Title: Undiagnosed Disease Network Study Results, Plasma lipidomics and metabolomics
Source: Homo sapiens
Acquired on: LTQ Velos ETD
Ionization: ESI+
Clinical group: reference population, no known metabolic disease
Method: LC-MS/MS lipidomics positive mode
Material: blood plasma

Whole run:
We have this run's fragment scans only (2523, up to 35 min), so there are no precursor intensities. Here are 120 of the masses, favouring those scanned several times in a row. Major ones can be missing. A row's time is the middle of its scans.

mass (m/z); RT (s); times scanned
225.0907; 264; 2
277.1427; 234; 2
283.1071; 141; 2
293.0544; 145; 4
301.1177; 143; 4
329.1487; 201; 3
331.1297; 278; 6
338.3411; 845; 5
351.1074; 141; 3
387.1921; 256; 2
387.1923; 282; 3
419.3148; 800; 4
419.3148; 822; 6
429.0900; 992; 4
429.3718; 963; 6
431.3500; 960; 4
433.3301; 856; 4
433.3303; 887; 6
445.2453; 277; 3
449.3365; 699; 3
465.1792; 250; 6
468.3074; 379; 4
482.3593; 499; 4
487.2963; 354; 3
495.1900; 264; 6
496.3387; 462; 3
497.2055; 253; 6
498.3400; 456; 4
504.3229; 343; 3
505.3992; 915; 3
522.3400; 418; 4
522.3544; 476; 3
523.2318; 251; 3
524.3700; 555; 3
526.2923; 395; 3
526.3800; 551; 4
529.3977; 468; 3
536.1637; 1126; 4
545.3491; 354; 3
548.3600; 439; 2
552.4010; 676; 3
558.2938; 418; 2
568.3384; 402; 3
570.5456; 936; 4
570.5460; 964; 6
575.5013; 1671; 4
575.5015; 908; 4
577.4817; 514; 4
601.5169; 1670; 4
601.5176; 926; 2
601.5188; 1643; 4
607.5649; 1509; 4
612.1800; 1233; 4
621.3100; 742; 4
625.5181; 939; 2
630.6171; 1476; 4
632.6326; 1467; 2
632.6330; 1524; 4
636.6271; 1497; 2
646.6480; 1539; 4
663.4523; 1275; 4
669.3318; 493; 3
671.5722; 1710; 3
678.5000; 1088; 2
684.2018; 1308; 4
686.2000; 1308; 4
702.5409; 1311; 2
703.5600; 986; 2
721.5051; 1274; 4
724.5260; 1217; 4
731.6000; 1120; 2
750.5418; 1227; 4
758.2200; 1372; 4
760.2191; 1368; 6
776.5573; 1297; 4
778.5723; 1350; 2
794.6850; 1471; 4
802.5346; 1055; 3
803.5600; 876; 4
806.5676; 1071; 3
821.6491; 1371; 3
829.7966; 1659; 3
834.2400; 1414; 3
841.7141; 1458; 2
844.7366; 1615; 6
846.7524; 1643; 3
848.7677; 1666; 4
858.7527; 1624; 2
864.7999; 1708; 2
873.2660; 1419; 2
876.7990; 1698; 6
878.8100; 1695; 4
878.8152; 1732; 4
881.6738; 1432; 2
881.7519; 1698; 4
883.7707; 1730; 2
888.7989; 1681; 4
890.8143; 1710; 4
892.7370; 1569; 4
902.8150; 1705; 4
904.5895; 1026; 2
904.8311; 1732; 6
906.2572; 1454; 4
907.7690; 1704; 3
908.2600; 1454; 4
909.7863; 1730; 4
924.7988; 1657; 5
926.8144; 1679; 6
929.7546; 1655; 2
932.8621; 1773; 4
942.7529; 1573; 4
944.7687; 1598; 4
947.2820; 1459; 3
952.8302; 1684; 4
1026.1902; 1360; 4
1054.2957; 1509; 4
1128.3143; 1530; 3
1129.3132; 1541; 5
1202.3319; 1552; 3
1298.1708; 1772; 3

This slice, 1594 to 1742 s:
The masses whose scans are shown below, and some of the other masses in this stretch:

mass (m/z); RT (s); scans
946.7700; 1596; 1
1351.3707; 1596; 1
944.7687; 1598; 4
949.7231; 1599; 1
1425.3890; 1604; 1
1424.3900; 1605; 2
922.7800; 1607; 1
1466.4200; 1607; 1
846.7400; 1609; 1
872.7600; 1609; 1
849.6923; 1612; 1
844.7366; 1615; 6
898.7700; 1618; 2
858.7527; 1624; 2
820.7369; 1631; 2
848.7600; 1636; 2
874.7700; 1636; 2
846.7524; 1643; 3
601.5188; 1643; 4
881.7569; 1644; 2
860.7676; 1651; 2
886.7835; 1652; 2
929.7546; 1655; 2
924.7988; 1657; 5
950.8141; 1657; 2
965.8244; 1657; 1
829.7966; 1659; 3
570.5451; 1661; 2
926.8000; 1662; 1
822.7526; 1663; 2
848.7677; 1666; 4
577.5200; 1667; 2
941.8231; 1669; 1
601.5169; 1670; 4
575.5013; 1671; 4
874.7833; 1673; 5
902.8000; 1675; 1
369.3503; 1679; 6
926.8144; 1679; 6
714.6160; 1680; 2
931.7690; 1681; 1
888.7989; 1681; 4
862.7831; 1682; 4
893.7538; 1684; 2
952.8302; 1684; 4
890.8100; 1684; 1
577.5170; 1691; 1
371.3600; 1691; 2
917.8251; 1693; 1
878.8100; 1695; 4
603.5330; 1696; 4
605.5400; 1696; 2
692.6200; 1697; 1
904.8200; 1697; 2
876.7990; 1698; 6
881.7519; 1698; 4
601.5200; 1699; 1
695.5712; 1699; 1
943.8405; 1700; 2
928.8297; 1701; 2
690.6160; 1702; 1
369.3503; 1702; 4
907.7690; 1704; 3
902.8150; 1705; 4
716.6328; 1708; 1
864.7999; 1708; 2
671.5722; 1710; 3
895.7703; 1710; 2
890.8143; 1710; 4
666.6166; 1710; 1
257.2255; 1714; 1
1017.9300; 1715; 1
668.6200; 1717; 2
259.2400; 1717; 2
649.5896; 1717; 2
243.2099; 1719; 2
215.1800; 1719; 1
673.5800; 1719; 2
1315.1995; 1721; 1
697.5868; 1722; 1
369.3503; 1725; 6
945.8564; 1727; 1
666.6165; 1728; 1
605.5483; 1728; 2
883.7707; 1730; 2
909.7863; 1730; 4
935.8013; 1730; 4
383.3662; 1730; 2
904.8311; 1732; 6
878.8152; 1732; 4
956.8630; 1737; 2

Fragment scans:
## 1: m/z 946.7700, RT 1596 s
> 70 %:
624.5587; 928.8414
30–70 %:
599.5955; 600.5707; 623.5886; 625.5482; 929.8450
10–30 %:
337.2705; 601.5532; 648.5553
Ion formula probably C61H102NO6+. What was isolated is the M+2 isotope of that ion.

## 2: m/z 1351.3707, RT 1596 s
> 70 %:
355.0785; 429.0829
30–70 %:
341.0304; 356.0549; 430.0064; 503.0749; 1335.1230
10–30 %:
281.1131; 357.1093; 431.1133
Reads as siloxane background ion. This scan alone may not settle the call.

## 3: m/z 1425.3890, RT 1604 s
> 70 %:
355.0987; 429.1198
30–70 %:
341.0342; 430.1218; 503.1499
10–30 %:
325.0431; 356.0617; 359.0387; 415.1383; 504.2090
Reads as siloxane background ion. This scan alone may not settle the call.

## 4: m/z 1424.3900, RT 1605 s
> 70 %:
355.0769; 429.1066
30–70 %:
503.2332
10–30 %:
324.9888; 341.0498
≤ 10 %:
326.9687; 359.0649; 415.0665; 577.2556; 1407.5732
Reads as siloxane background ion. This scan alone may not settle the call.

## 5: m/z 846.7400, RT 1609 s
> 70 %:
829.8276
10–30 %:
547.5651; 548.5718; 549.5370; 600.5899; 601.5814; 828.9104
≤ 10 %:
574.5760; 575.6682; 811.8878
Ion formula probably C53H98NO6+. What was isolated is the M+2 isotope of that ion.

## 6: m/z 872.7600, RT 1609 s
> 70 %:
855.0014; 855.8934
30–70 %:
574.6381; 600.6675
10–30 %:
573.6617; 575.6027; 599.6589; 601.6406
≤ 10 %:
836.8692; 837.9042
Ion formula probably C55H100NO6+. What was isolated is the M+2 isotope of that ion.

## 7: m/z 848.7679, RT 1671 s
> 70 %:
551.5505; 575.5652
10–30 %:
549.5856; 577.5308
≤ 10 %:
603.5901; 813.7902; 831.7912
Composition C53H102NO6+; not identified further. Class: Glycerolipids. This scan alone may not settle the call.

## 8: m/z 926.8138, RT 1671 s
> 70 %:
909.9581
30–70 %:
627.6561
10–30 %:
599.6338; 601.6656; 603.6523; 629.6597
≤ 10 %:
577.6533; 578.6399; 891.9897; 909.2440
Ion formula probably C59H108NO6+. This scan alone may not settle the call.

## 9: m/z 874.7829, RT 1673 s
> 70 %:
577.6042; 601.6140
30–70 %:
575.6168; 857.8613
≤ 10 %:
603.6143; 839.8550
Ion formula probably C55H104NO6+.

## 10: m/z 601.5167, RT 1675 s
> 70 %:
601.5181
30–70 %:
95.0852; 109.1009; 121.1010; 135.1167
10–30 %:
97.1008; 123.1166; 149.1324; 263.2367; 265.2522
Ion C39H69O4+, likely [M+H-H2O]+ of C39H70O5; structure open.
Peaks:
- 95.0852: C7H11+
- 97.1008: C7H13+
- 109.1009: C8H13+
- 121.1010: C9H13+
- 123.1166: C9H15+
- 135.1167: C10H15+
- 149.1324: C11H17+
- 263.2367: C18H31O+
- 265.2522: C18H33O+
- 601.5181: C39H69O4+ (precursor)

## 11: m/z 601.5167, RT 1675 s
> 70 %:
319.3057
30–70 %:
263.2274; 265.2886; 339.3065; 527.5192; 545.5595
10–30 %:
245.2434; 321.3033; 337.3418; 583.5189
Ion formula probably C39H69O4+. This scan alone may not settle the call.

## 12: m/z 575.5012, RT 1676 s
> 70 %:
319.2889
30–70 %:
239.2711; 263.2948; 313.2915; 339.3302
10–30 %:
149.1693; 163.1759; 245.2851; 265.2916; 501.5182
Composition C37H67O4+; not identified further. This scan alone may not settle the call.

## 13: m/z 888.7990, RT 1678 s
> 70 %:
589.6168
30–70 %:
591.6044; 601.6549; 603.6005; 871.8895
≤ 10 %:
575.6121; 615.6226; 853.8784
Ion formula probably C56H106NO6+. Class: Glycerolipids.
Peaks:
- 591.6044: C40H79O2+

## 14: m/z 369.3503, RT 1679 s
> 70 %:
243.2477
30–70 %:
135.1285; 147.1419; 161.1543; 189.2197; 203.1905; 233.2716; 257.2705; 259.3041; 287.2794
Ion formula probably C27H45+. This scan alone may not settle the call. Some main peaks are unassigned, so the spectrum may be mixed.

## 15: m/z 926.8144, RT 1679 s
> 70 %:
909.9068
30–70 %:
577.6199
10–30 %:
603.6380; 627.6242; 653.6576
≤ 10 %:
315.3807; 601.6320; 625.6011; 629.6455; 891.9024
Ion formula probably C59H108NO6+. This scan alone may not settle the call.

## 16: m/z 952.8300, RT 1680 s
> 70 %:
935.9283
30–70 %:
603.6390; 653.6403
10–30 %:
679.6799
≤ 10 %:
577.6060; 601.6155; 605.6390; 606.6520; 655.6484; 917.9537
Composition C61H110NO6+; not identified further. This scan alone may not settle the call. Some main peaks are unassigned, so the spectrum may be mixed.

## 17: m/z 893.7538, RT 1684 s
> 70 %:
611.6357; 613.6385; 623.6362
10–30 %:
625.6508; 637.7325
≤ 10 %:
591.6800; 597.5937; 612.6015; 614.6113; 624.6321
Composition C56H102NaO6+; not identified further. This scan alone may not settle the call.

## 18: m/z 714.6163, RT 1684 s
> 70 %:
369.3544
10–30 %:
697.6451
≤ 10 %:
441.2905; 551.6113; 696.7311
Ion formula probably C49H80NO2+. This scan alone may not settle the call.

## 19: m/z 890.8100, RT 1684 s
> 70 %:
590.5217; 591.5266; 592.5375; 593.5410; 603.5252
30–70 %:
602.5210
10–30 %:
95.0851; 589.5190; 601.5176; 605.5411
Composition C56H106NO6+; not identified further. What was isolated is the M+2 isotope of that ion.

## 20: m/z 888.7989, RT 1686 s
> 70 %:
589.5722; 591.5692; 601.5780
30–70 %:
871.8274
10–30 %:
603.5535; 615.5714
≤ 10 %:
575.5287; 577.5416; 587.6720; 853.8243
Ion formula probably C56H106NO6+.
Peaks:
- 591.5692: C39H75O3+
- 603.5535: C36H75O6+
- 615.5714: C41H75O3+

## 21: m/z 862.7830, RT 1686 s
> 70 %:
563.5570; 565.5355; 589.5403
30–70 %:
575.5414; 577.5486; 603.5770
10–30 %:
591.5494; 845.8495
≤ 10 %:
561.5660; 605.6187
Ion formula probably C54H104NO6+.

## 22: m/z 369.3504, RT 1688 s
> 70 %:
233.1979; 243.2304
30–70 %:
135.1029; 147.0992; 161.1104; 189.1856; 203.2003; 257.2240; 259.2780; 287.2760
Ion formula probably C27H45+. This scan alone may not settle the call. Some main peaks are unassigned, so the spectrum may be mixed.

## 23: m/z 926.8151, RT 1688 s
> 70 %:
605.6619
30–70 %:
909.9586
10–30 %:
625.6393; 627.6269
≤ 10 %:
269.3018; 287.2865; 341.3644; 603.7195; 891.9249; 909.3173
Ion formula probably C59H108NO6+. This scan alone may not settle the call.

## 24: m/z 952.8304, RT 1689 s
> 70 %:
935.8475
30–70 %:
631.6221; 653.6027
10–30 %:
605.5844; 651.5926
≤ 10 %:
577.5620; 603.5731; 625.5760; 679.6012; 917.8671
Composition C61H110NO6+; not identified further. This scan alone may not settle the call.

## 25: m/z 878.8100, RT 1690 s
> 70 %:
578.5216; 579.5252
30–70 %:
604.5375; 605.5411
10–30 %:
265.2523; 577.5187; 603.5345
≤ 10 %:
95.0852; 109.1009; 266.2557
Ion formula probably C55H106NO6+. What was isolated is the M+2 isotope of that ion.

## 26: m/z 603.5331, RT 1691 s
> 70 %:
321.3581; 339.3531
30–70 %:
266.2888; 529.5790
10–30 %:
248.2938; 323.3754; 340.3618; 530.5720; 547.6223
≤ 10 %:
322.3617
Composition C39H71O4+; not identified further. This scan alone may not settle the call.

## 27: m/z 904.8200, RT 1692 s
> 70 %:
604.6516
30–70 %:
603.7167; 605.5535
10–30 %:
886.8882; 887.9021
Ion formula probably C57H108NO6+. What was isolated is the M+2 isotope of that ion.

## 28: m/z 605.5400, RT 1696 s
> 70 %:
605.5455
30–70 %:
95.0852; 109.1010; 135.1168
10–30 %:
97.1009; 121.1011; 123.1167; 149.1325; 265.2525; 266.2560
Ion formula probably C39H71O4+. What was isolated is the M+2 isotope of that ion.

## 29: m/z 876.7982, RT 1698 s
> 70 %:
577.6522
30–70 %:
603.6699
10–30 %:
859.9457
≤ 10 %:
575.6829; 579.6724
Ion formula probably C55H106NO6+.

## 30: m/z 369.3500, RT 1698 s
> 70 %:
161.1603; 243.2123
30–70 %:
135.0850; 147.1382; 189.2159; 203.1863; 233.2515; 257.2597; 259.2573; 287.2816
Ion formula probably C27H45+. This scan alone may not settle the call. Some main peaks are unassigned, so the spectrum may be mixed.

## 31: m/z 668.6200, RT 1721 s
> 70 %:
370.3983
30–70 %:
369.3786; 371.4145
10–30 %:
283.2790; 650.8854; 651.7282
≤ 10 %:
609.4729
Ion formula probably C41H82NO5+. This scan alone may not settle the call.

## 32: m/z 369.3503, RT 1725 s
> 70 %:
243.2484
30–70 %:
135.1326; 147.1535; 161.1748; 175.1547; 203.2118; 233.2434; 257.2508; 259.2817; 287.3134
Composition C27H45+; not identified further. This scan alone may not settle the call. Some main peaks are unassigned, so the spectrum may be mixed.

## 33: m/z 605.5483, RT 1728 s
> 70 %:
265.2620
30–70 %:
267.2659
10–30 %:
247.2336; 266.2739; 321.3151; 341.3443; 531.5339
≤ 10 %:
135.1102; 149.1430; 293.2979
Composition C39H73O4+; not identified further. This scan alone may not settle the call.

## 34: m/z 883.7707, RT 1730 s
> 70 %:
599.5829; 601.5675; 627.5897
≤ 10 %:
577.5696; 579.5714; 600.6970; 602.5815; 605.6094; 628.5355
Composition C55H104NaO6+; not identified further. This scan alone may not settle the call.

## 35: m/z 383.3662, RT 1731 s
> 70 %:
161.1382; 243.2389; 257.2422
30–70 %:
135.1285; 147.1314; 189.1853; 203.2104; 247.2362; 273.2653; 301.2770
Composition C28H47+; not identified further. This scan alone may not settle the call. Some main peaks are unassigned, so the spectrum may be mixed.

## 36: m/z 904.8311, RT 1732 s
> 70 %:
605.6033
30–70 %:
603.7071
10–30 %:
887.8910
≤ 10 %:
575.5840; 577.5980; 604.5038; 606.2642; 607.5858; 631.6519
Composition C57H110NO6+; not identified further. This scan alone may not settle the call.

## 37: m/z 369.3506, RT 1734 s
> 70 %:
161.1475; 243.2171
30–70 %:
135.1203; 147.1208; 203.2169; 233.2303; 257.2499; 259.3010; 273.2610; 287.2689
Ion formula probably C27H45+. This scan alone may not settle the call. Some main peaks are unassigned, so the spectrum may be mixed.

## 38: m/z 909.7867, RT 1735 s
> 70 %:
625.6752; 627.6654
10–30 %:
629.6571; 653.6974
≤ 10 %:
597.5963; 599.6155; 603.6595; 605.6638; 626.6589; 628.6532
Composition C57H106NaO6+; not identified further. This scan alone may not settle the call.

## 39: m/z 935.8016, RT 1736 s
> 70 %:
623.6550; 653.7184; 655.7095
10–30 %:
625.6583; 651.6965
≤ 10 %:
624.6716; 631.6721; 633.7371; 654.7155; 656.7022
Composition C59H108NaO6+; not identified further. This scan alone may not settle the call.

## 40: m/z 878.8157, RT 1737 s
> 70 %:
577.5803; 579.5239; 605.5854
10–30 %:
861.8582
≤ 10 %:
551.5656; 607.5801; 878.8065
Composition C55H108NO6+; not identified further.
Peaks:
- 605.5854: C40H77O3+
- 878.8065: C55H108NO6+ (precursor)

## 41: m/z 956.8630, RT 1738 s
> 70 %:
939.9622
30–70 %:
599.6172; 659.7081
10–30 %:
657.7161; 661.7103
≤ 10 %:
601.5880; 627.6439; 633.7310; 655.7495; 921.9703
Ion formula probably C61H114NO6+.

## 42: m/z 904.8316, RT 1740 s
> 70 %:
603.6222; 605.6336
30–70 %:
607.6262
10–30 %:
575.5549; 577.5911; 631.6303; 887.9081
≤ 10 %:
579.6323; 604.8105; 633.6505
Composition C57H110NO6+; not identified further. This scan alone may not settle the call.

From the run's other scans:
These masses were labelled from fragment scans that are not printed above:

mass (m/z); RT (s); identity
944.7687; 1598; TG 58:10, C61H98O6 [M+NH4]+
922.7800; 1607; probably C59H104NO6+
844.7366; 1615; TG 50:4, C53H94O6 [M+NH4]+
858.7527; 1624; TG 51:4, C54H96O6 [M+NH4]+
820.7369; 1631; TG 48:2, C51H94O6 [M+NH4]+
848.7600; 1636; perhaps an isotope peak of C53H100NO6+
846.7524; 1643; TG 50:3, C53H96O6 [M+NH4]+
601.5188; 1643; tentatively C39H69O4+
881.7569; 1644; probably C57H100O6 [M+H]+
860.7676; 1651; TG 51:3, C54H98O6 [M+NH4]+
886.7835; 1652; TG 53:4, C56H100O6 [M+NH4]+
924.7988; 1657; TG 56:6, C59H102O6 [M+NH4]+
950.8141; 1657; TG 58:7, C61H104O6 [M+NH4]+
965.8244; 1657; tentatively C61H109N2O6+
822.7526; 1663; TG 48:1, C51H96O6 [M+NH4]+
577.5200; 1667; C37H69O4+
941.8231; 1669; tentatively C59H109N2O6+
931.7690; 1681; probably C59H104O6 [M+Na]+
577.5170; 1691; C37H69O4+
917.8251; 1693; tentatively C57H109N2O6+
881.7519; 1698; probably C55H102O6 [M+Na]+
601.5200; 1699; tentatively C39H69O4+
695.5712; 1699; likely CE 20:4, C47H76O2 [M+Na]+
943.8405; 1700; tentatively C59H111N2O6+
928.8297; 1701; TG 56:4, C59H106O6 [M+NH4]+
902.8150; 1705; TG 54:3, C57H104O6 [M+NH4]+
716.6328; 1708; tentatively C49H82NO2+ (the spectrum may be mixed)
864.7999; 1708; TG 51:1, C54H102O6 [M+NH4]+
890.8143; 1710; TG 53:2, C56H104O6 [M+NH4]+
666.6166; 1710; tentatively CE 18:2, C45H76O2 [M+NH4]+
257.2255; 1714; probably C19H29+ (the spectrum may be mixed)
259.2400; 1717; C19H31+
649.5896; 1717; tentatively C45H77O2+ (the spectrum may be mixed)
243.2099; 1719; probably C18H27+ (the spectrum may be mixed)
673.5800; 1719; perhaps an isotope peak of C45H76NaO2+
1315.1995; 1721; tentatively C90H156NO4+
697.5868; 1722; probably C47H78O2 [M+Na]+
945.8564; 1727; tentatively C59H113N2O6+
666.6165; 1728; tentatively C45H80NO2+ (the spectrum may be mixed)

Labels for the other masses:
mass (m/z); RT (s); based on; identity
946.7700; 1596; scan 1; perhaps an isotope peak of C61H102NO6+
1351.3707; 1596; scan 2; probably a siloxane background ion
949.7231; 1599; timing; probably [M+Na]+ of the molecule that gives 944.7687 (TG 58:10)
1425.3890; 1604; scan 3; probably a siloxane background ion
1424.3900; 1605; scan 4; probably a siloxane background ion
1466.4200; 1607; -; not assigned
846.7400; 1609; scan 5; perhaps an isotope peak of C53H98NO6+
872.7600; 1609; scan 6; perhaps an isotope peak of C55H100NO6+
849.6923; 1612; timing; probably [M+Na]+ of the molecule that gives 844.7366 (TG 50:4)
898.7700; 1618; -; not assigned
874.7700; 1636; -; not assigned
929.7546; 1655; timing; probably [M+Na]+ of the molecule that gives 924.7988 (TG 56:6)
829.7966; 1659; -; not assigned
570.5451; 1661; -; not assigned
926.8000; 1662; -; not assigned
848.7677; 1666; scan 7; probably C53H102NO6+
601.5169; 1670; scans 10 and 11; probably C39H70O5 [M+H-H2O]+
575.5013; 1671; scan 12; probably C37H67O4+
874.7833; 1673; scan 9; tentatively C55H104NO6+
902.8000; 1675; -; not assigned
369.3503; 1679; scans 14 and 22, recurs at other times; tentatively C27H45+ (the spectrum may be mixed) (perhaps background, or a peak's tail)
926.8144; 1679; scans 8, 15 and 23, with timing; probably [M+NH4]+ of the molecule that gives 931.7690 (C59H104O6)
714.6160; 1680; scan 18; tentatively C49H80NO2+
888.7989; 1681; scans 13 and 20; tentatively C56H106NO6+
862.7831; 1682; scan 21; tentatively C54H104NO6+
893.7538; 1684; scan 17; probably C56H102NaO6+
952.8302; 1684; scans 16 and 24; probably C61H110NO6+ (the spectrum may be mixed)
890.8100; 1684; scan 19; perhaps an isotope peak of C56H106NO6+
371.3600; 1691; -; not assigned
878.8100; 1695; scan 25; perhaps an isotope peak of C55H106NO6+
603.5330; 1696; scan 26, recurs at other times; probably C39H71O4+ (perhaps background, or a peak's tail)
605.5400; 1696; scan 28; perhaps an isotope peak of C39H71O4+
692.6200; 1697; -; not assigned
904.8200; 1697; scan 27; perhaps an isotope peak of C57H108NO6+
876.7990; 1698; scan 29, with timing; probably [M+NH4]+ of the molecule that gives 881.7519 (C55H102O6)
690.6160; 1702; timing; probably [M+NH4]+ of the molecule that gives 695.5712 (likely CE 20:4)
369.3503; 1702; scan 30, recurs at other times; tentatively C27H45+ (the spectrum may be mixed) (perhaps background, or a peak's tail)
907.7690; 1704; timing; probably [M+Na]+ of the molecule that gives 902.8150 (TG 54:3)
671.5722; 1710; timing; probably [M+Na]+ of the molecule that gives 666.6166 (tentatively CE 18:2)
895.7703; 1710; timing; probably [M+Na]+ of the molecule that gives 890.8143 (TG 53:2)
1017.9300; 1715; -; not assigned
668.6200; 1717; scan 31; tentatively C41H82NO5+
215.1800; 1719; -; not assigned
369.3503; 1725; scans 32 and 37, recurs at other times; probably C27H45+ (the spectrum may be mixed) (perhaps background, or a peak's tail)
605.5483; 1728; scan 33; probably C39H73O4+
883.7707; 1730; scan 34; probably C55H104NaO6+
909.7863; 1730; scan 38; probably C57H106NaO6+
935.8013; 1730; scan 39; probably C59H108NaO6+
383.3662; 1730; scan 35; probably C28H47+ (the spectrum may be mixed)
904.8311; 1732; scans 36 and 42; probably C57H110NO6+
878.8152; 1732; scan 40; C55H108NO6+
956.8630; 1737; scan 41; tentatively C61H114NO6+

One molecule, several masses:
- At 1598 s, 2 masses probably come from one molecule, TG 58:10 (C61H98O6): 944.7687 [M+NH4]+ and 949.7231 [M+Na]+.
- At 1615 s, 2 masses probably come from one molecule, TG 50:4 (C53H94O6): 844.7366 [M+NH4]+ and 849.6923 [M+Na]+.
- At 1657 s, 2 masses probably come from one molecule, TG 56:6 (C59H102O6): 924.7988 [M+NH4]+ and 929.7546 [M+Na]+.
- At 1681 s, 2 masses probably come from one molecule, C59H104O6: 931.7690 [M+Na]+ and 926.8144 [M+NH4]+.
- At 1698 s, 2 masses probably come from one molecule, C55H102O6: 881.7519 [M+Na]+ and 876.7990 [M+NH4]+.
- At 1699 s, 2 masses probably come from one molecule, likely CE 20:4 (C47H76O2): 695.5712 [M+Na]+ and 690.6160 [M+NH4]+.
- At 1705 s, 2 masses probably come from one molecule, TG 54:3 (C57H104O6): 902.8150 [M+NH4]+ and 907.7690 [M+Na]+.
- At 1710 s, 2 masses probably come from one molecule, TG 53:2 (C56H104O6): 890.8143 [M+NH4]+ and 895.7703 [M+Na]+.
- At 1710 s, 2 masses probably come from one molecule, tentatively CE 18:2 (C45H76O2): 666.6166 [M+NH4]+ and 671.5722 [M+Na]+.